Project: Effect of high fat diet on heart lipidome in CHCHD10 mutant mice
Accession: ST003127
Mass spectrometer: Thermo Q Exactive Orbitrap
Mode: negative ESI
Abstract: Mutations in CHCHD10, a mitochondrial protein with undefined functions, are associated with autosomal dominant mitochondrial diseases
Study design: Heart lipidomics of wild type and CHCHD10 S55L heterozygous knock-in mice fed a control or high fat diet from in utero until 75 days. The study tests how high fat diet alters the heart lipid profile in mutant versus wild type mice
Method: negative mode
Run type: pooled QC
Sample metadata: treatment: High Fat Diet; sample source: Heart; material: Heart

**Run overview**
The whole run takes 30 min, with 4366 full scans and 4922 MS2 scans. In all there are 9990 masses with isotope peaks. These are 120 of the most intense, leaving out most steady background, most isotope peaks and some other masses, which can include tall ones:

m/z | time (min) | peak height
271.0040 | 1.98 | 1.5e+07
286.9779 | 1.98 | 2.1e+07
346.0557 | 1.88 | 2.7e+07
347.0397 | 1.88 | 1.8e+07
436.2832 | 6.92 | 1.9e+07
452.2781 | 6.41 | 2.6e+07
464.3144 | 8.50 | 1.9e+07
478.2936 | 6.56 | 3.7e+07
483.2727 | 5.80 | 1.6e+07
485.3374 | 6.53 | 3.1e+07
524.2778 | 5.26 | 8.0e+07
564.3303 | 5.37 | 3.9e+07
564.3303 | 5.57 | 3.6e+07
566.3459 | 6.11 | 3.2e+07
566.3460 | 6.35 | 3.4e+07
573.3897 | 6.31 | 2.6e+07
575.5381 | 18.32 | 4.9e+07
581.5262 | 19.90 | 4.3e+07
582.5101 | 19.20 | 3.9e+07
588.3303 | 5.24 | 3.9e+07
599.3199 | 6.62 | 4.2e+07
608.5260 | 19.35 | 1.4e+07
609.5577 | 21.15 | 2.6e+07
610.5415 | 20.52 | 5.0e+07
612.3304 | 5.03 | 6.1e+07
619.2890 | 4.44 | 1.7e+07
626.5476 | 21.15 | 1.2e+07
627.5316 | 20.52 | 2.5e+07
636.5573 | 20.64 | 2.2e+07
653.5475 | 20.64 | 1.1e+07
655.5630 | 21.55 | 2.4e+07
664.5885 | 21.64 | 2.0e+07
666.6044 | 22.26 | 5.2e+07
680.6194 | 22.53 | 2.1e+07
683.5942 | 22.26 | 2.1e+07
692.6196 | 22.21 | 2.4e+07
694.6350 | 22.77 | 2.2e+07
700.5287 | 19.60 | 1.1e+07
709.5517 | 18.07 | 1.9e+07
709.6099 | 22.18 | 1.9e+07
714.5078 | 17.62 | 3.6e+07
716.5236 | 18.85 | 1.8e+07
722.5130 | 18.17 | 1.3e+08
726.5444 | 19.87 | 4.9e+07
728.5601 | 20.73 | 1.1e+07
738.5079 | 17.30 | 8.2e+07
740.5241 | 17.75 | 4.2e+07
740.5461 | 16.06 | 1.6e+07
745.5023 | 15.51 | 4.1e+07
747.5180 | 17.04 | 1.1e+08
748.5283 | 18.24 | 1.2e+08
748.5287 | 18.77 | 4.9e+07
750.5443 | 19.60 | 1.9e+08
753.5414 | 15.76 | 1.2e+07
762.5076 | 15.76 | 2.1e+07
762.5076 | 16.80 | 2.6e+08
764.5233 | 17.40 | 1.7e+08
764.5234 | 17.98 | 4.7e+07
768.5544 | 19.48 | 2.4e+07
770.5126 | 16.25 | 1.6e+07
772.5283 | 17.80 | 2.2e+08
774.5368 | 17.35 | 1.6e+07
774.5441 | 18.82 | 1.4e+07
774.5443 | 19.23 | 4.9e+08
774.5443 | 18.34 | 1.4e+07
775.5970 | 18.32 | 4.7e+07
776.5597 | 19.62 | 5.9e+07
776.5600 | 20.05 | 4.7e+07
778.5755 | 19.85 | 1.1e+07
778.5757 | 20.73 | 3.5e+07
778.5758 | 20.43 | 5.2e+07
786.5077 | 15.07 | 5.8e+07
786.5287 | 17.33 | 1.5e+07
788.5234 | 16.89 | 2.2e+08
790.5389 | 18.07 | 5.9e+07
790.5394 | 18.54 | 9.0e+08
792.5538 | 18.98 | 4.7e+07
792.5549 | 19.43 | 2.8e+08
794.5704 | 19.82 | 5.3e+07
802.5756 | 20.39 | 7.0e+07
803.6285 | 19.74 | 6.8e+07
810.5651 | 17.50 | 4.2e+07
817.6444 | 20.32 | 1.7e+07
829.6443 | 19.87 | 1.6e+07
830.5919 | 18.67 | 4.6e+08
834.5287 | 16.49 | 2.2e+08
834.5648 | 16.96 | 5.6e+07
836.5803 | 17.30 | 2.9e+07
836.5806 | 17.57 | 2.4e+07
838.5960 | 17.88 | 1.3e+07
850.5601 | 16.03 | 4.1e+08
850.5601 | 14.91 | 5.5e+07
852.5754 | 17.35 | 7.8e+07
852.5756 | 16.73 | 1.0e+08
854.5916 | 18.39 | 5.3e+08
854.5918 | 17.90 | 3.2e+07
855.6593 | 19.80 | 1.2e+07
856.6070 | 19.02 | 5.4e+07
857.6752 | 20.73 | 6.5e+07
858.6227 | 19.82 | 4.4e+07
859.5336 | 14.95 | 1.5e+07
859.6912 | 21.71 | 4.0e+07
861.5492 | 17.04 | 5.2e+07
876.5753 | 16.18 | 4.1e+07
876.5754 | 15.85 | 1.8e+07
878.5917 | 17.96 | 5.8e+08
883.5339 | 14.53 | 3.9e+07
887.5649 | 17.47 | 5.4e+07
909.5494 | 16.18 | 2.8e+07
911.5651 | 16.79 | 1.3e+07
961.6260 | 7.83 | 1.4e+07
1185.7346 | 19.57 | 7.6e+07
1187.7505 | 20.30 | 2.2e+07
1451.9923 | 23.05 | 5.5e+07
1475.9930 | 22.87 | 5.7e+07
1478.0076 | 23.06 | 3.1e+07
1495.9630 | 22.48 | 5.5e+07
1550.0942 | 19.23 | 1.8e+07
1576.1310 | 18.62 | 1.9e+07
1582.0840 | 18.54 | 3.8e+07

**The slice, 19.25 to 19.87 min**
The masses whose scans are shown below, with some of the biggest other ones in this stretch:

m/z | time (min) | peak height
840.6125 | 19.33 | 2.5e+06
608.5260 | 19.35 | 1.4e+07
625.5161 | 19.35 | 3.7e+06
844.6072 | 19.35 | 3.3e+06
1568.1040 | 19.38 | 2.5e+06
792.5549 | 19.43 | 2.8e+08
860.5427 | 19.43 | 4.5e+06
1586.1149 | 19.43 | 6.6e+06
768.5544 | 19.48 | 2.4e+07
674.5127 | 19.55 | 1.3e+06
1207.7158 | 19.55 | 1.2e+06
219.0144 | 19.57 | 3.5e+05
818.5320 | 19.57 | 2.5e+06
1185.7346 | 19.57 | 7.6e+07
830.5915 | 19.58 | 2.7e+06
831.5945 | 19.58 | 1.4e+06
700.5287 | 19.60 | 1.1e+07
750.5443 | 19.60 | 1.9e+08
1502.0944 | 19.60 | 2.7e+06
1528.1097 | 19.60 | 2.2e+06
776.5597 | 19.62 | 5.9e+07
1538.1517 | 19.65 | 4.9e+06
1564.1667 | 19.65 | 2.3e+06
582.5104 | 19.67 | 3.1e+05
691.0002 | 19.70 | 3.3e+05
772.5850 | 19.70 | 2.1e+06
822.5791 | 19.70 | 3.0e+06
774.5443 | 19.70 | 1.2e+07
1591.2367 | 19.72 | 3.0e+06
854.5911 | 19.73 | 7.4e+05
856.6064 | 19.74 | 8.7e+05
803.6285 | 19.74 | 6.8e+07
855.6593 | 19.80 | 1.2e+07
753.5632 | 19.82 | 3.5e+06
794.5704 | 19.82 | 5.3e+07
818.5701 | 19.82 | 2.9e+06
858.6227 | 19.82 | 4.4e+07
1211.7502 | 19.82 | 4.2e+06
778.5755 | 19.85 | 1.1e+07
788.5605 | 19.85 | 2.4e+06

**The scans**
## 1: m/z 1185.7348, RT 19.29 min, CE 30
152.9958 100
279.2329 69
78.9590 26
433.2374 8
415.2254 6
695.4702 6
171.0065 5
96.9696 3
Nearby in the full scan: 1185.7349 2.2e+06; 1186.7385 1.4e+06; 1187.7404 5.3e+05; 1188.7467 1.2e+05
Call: C63H111O16P2-; most likely C63H112O16P2 as [M-H]-. No structure assigned. (p = 0.74). Likely class: Glycerophospholipids.
Peak assignments:
  433.2374 C28H33O4-
  415.2254 C21H36O6P-
  279.2329 C18H31O2-
  171.0065 C3H8O6P-
  152.9958 C3H6O5P-
  78.9590 O3P-
Candidates for C63H112O16P2 [M-H]-, with the chance of each:
  43% CCCCCC=CCC=CCCCCCCCC(=O)OCC(O)COP(=O)(O)OCC(O)COP(=O)(O)OCC(COC(=O)CCCCCCCC=CCC=CCCCCC)OC(=O)CCCCCCCC=CCC=CCCCCC
  15% 1,2,2'-trilinoleoyl-,1'-monolysocardiolipin, CCCCCC=CCC=CCCCCCCCC(=O)OCC(COP(=O)(O)OCC(O)COP(=O)(O)OCC(CO)OC(=O)CCCCCCCC=CCC=CCCCCC)OC(=O)CCCCCCCC=CCC=CCCCCC
  42% other

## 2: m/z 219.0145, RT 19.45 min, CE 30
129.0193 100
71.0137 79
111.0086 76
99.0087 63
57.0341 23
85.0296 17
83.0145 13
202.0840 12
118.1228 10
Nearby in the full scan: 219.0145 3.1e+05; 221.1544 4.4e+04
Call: Ion formula C7H7O8-; adduct and structure open. (p = 0.99).
Peak assignments:
  129.0193 C5H5O4-
  111.0086 C5H3O3-
  99.0087 C4H3O3-
  85.0296 C4H5O2-
  83.0145 C4H3O2-
  71.0137 C3H3O2-
  57.0341 C3H5O-

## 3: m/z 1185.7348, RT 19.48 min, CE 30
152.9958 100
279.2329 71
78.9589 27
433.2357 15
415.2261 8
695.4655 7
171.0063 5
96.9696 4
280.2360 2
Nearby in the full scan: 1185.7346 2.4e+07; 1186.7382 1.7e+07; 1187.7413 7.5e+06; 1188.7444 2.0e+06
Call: C63H111O16P2-; most likely C63H112O16P2 as [M-H]-. No structure assigned. (p = 0.74). Likely class: Glycerophospholipids.
Peak assignments:
  695.4655 C39H68O8P-
  433.2357 C21H38O7P-
  415.2261 C21H36O6P-
  279.2329 C18H31O2-
  171.0063 C3H8O6P-
  152.9958 C3H6O5P-
  96.9696 H2O4P-
  78.9589 O3P-
Candidates for C63H112O16P2 [M-H]-, with the chance of each:
  43% CCCCCC=CCC=CCCCCCCCC(=O)OCC(O)COP(=O)(O)OCC(O)COP(=O)(O)OCC(COC(=O)CCCCCCCC=CCC=CCCCCC)OC(=O)CCCCCCCC=CCC=CCCCCC
  15% 1,2,2'-trilinoleoyl-,1'-monolysocardiolipin, CCCCCC=CCC=CCCCCCCCC(=O)OCC(COP(=O)(O)OCC(O)COP(=O)(O)OCC(CO)OC(=O)CCCCCCCC=CCC=CCCCCC)OC(=O)CCCCCCCC=CCC=CCCCCC
  42% other

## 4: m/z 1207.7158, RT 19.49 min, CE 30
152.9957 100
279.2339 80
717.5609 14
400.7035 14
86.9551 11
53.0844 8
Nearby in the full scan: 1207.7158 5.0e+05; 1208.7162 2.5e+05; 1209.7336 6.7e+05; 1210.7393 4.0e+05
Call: This mass peaks at the same time as that of scan 1, and the two masses fit one molecule, C63H112O16P2, as [M-H]- there and [M+Na-2H]- here. That would make the ion C63H110NaO16P2-.

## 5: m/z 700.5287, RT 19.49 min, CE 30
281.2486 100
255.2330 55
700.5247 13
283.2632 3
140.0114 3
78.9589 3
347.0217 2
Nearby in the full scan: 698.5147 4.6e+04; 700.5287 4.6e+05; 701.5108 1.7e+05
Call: C39H75NO7P-; most likely C39H76NO7P as [M-H]-. No structure assigned. (p = 0.99). Likely class: Glycerophospholipids.
Peak assignments:
  700.5247 C39H75NO7P- (precursor)
  281.2486 C18H33O2-
  255.2330 C16H31O2-

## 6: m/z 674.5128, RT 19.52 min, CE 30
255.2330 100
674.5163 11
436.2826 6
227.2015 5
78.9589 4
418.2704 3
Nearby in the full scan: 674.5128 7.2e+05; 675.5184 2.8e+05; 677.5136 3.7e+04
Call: C37H73NO7P-; most likely C37H74NO7P as [M-H]-. No structure assigned. (p = 0.87). Likely class: Glycerophospholipids.
Peak assignments:
  674.5163 C37H73NO7P- (precursor)
  436.2826 C21H43NO6P-
  255.2330 C16H31O2-
  227.2015 C14H27O2-
  78.9589 O3P-

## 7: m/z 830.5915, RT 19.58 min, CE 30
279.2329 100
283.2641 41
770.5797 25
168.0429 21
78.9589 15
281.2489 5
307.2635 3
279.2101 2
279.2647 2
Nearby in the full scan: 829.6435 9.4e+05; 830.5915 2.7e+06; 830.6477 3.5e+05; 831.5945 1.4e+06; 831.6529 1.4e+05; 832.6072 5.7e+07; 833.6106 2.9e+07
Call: C45H85NO10P-; most likely C44H84NO8P as [M+HCOO]-. No structure assigned. (p = 1.00). Likely class: Glycerophospholipids.
Peak assignments:
  283.2641 C18H35O2-
  281.2489 C18H33O2-
  279.2329 C18H31O2-
  168.0429 C4H11NO4P-
  78.9589 O3P-

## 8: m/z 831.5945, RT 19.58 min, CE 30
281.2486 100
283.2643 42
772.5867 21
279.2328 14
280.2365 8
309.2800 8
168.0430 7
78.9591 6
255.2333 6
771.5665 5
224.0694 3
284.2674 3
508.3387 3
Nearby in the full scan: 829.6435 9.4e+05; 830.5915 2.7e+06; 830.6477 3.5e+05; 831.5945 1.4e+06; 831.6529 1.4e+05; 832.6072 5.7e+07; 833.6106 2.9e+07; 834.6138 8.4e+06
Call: Lipid PC 36:2 (C44H84NO8P, [M+HCOO]-); chains and positions are not fixed. What was isolated is the M+1 isotope of that ion. (p = 0.93)

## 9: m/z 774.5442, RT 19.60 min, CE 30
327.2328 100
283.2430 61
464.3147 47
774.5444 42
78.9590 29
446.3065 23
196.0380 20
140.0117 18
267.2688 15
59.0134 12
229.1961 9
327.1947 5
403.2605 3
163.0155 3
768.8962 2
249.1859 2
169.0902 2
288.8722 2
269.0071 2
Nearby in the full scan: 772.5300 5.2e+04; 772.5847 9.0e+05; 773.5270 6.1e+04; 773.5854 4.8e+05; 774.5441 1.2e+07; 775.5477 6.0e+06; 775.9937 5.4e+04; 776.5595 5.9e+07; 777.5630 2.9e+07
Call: Ion formula C45H77NO7P-; adduct and structure open. (p = 1.00). Likely class: Glycerophospholipids.
Peak assignments:
  774.5444 C45H77NO7P- (precursor)
  464.3147 C23H47NO6P-
  327.2328 C22H31O2-
  327.1947 C14H32O6P-
  283.2430 C21H31-
  267.2688 C18H35O-
  229.1961 C17H25-
  196.0380 C5H11NO5P-
  140.0117 C2H7NO4P-
  78.9590 O3P-
  59.0134 C2H3O2-

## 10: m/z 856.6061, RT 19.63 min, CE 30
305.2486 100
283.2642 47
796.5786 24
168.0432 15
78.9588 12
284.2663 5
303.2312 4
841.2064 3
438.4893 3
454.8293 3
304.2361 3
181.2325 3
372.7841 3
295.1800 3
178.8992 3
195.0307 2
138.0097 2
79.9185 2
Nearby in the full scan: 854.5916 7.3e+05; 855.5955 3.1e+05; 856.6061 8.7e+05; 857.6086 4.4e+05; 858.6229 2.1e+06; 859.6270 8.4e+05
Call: Ion formula C47H87NO10P-; adduct and structure open. (p = 1.00). Likely class: Glycerophospholipids.
Peak assignments:
  305.2486 C20H33O2-
  283.2642 C18H35O2-
  168.0432 C4H11NO4P-
  78.9588 O3P-

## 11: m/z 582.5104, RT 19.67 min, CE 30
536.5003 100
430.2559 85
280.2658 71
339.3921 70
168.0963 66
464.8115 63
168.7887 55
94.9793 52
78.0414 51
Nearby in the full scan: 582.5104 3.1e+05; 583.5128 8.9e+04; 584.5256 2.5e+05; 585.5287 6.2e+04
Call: Ion formula C35H68NO5-; adduct and structure open. Some main peaks are unassigned, so the spectrum may be mixed.

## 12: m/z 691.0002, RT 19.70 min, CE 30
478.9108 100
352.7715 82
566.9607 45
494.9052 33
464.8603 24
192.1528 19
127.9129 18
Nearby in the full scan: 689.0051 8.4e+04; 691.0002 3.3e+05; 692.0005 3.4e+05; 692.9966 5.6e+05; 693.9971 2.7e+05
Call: Likely inorganic or metal-containing ion. (p = 0.80)

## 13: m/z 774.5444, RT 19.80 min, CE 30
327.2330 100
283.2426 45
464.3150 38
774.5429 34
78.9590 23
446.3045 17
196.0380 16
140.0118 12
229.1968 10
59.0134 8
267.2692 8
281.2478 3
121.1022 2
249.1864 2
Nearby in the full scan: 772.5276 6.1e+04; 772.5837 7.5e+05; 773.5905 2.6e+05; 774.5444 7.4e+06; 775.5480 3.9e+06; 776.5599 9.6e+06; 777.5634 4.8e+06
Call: Tentatively the lipid PE O-40:7 (C45H78NO7P, [M-H]-). (p = 0.58).
Peak assignments:
  774.5429 C45H77NO7P- (precursor)
  464.3150 C23H47NO6P-
  446.3045 C23H45NO5P-
  327.2330 C22H31O2-
  283.2426 C21H31-
  267.2692 C18H35O-
  229.1968 C17H25-
  196.0380 C5H11NO5P-
  140.0118 C2H7NO4P-
  78.9590 O3P-
  59.0134 C2H3O2-

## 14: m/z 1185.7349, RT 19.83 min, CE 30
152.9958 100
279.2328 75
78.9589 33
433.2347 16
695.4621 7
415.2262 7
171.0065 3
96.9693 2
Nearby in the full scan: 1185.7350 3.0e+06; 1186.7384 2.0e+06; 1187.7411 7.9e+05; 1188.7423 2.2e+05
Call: C63H111O16P2-; most likely C63H112O16P2 as [M-H]-. No structure assigned. (p = 0.74). Likely class: Glycerophospholipids.
Peak assignments:
  695.4621 C32H73O11P2-
  433.2347 C21H38O7P-
  415.2262 C21H36O6P-
  279.2328 C18H31O2-
  152.9958 C3H6O5P-
  78.9589 O3P-
Candidates for C63H112O16P2 [M-H]-, with the chance of each:
  43% CCCCCC=CCC=CCCCCCCCC(=O)OCC(O)COP(=O)(O)OCC(O)COP(=O)(O)OCC(COC(=O)CCCCCCCC=CCC=CCCCCC)OC(=O)CCCCCCCC=CCC=CCCCCC
  15% 1,2,2'-trilinoleoyl-,1'-monolysocardiolipin, CCCCCC=CCC=CCCCCCCCC(=O)OCC(COP(=O)(O)OCC(O)COP(=O)(O)OCC(CO)OC(=O)CCCCCCCC=CCC=CCCCCC)OC(=O)CCCCCCCC=CCC=CCCCCC
  42% other

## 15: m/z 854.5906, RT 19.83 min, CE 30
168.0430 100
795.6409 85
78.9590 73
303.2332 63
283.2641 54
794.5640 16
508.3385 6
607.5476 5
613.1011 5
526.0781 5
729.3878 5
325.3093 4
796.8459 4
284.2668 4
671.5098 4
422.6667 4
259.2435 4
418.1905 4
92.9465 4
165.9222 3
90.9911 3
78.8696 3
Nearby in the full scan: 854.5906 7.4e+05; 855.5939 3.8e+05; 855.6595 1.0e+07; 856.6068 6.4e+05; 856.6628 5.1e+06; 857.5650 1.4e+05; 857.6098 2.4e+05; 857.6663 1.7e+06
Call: C47H85NO10P-; most likely C46H84NO8P as [M+HCOO]-. No structure assigned. (p = 0.84). Likely class: Glycerophospholipids.
Peak assignments:
  303.2332 C20H31O2-
  283.2641 C18H35O2-
  259.2435 C19H31-
  168.0430 C4H11NO4P-
  78.9590 O3P-

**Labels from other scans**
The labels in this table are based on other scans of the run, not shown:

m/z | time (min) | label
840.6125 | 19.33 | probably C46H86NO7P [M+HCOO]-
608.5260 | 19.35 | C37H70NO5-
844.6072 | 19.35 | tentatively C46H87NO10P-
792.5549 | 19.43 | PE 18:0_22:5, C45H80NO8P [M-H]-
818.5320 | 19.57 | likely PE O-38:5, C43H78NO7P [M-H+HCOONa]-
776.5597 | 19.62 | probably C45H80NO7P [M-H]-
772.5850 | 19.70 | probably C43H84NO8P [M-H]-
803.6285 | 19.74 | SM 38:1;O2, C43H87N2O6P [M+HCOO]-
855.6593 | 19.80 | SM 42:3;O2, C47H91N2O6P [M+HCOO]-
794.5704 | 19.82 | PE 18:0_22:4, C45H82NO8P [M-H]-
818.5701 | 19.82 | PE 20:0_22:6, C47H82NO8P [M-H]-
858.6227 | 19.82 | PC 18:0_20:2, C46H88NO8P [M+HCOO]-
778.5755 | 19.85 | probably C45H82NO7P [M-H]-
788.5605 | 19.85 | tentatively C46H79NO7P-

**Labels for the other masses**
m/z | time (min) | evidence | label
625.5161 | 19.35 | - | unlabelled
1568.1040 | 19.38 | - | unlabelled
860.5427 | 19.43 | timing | probably [M-H+HCOONa]- of the molecule that gives 792.5549 (PE 18:0_22:5)
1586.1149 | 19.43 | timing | probably [2M-H]- of the molecule that gives 792.5549 (PE 18:0_22:5)
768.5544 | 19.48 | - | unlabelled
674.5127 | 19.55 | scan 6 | probably C37H74NO7P [M-H]-
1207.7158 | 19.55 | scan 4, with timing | probably [M+Na-2H]- of the molecule that gives 1185.7346 (C63H112O16P2)
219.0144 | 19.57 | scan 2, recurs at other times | C7H7O8- (perhaps background, or a peak's tail)
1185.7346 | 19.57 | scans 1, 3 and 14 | probably C63H112O16P2 [M-H]-
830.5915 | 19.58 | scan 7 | probably C44H84NO8P [M+HCOO]-
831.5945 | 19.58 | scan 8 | perhaps an isotope peak of C45H85NO10P-
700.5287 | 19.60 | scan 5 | probably C39H76NO7P [M-H]-
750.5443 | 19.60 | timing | probably [M-H]- of the molecule that gives 818.5320 (likely PE O-38:5)
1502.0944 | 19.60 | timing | probably [2M-H]- of the molecule that gives 818.5320 (likely PE O-38:5)
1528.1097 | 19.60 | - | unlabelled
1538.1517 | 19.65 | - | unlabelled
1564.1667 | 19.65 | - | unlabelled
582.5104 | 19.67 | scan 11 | probably C35H68NO5- (the spectrum may be mixed)
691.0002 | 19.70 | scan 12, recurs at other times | probably an inorganic or metal-containing ion (perhaps background, or a peak's tail)
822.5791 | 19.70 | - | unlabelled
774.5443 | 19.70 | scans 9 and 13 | tentatively PE O-40:7, C45H78NO7P [M-H]-
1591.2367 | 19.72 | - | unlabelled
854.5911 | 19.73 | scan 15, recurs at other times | probably C46H84NO8P [M+HCOO]- (perhaps background, or a peak's tail)
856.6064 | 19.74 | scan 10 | C47H87NO10P-
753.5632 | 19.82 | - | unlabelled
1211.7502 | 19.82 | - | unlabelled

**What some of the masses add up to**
- At 19.43 min, 3 masses probably come from one molecule, PE 18:0_22:5 (C45H80NO8P): 792.5549 [M-H]-, 860.5427 [M-H+HCOONa]- and 1586.1149 [2M-H]-.
- At 19.57 min, 3 masses probably come from one molecule, likely PE O-38:5 (C43H78NO7P): 818.5320 [M-H+HCOONa]-, 750.5443 [M-H]- and 1502.0944 [2M-H]-.
- At 19.57 min, 2 masses probably come from one molecule, C63H112O16P2: 1185.7346 [M-H]- and 1207.7158 [M+Na-2H]-.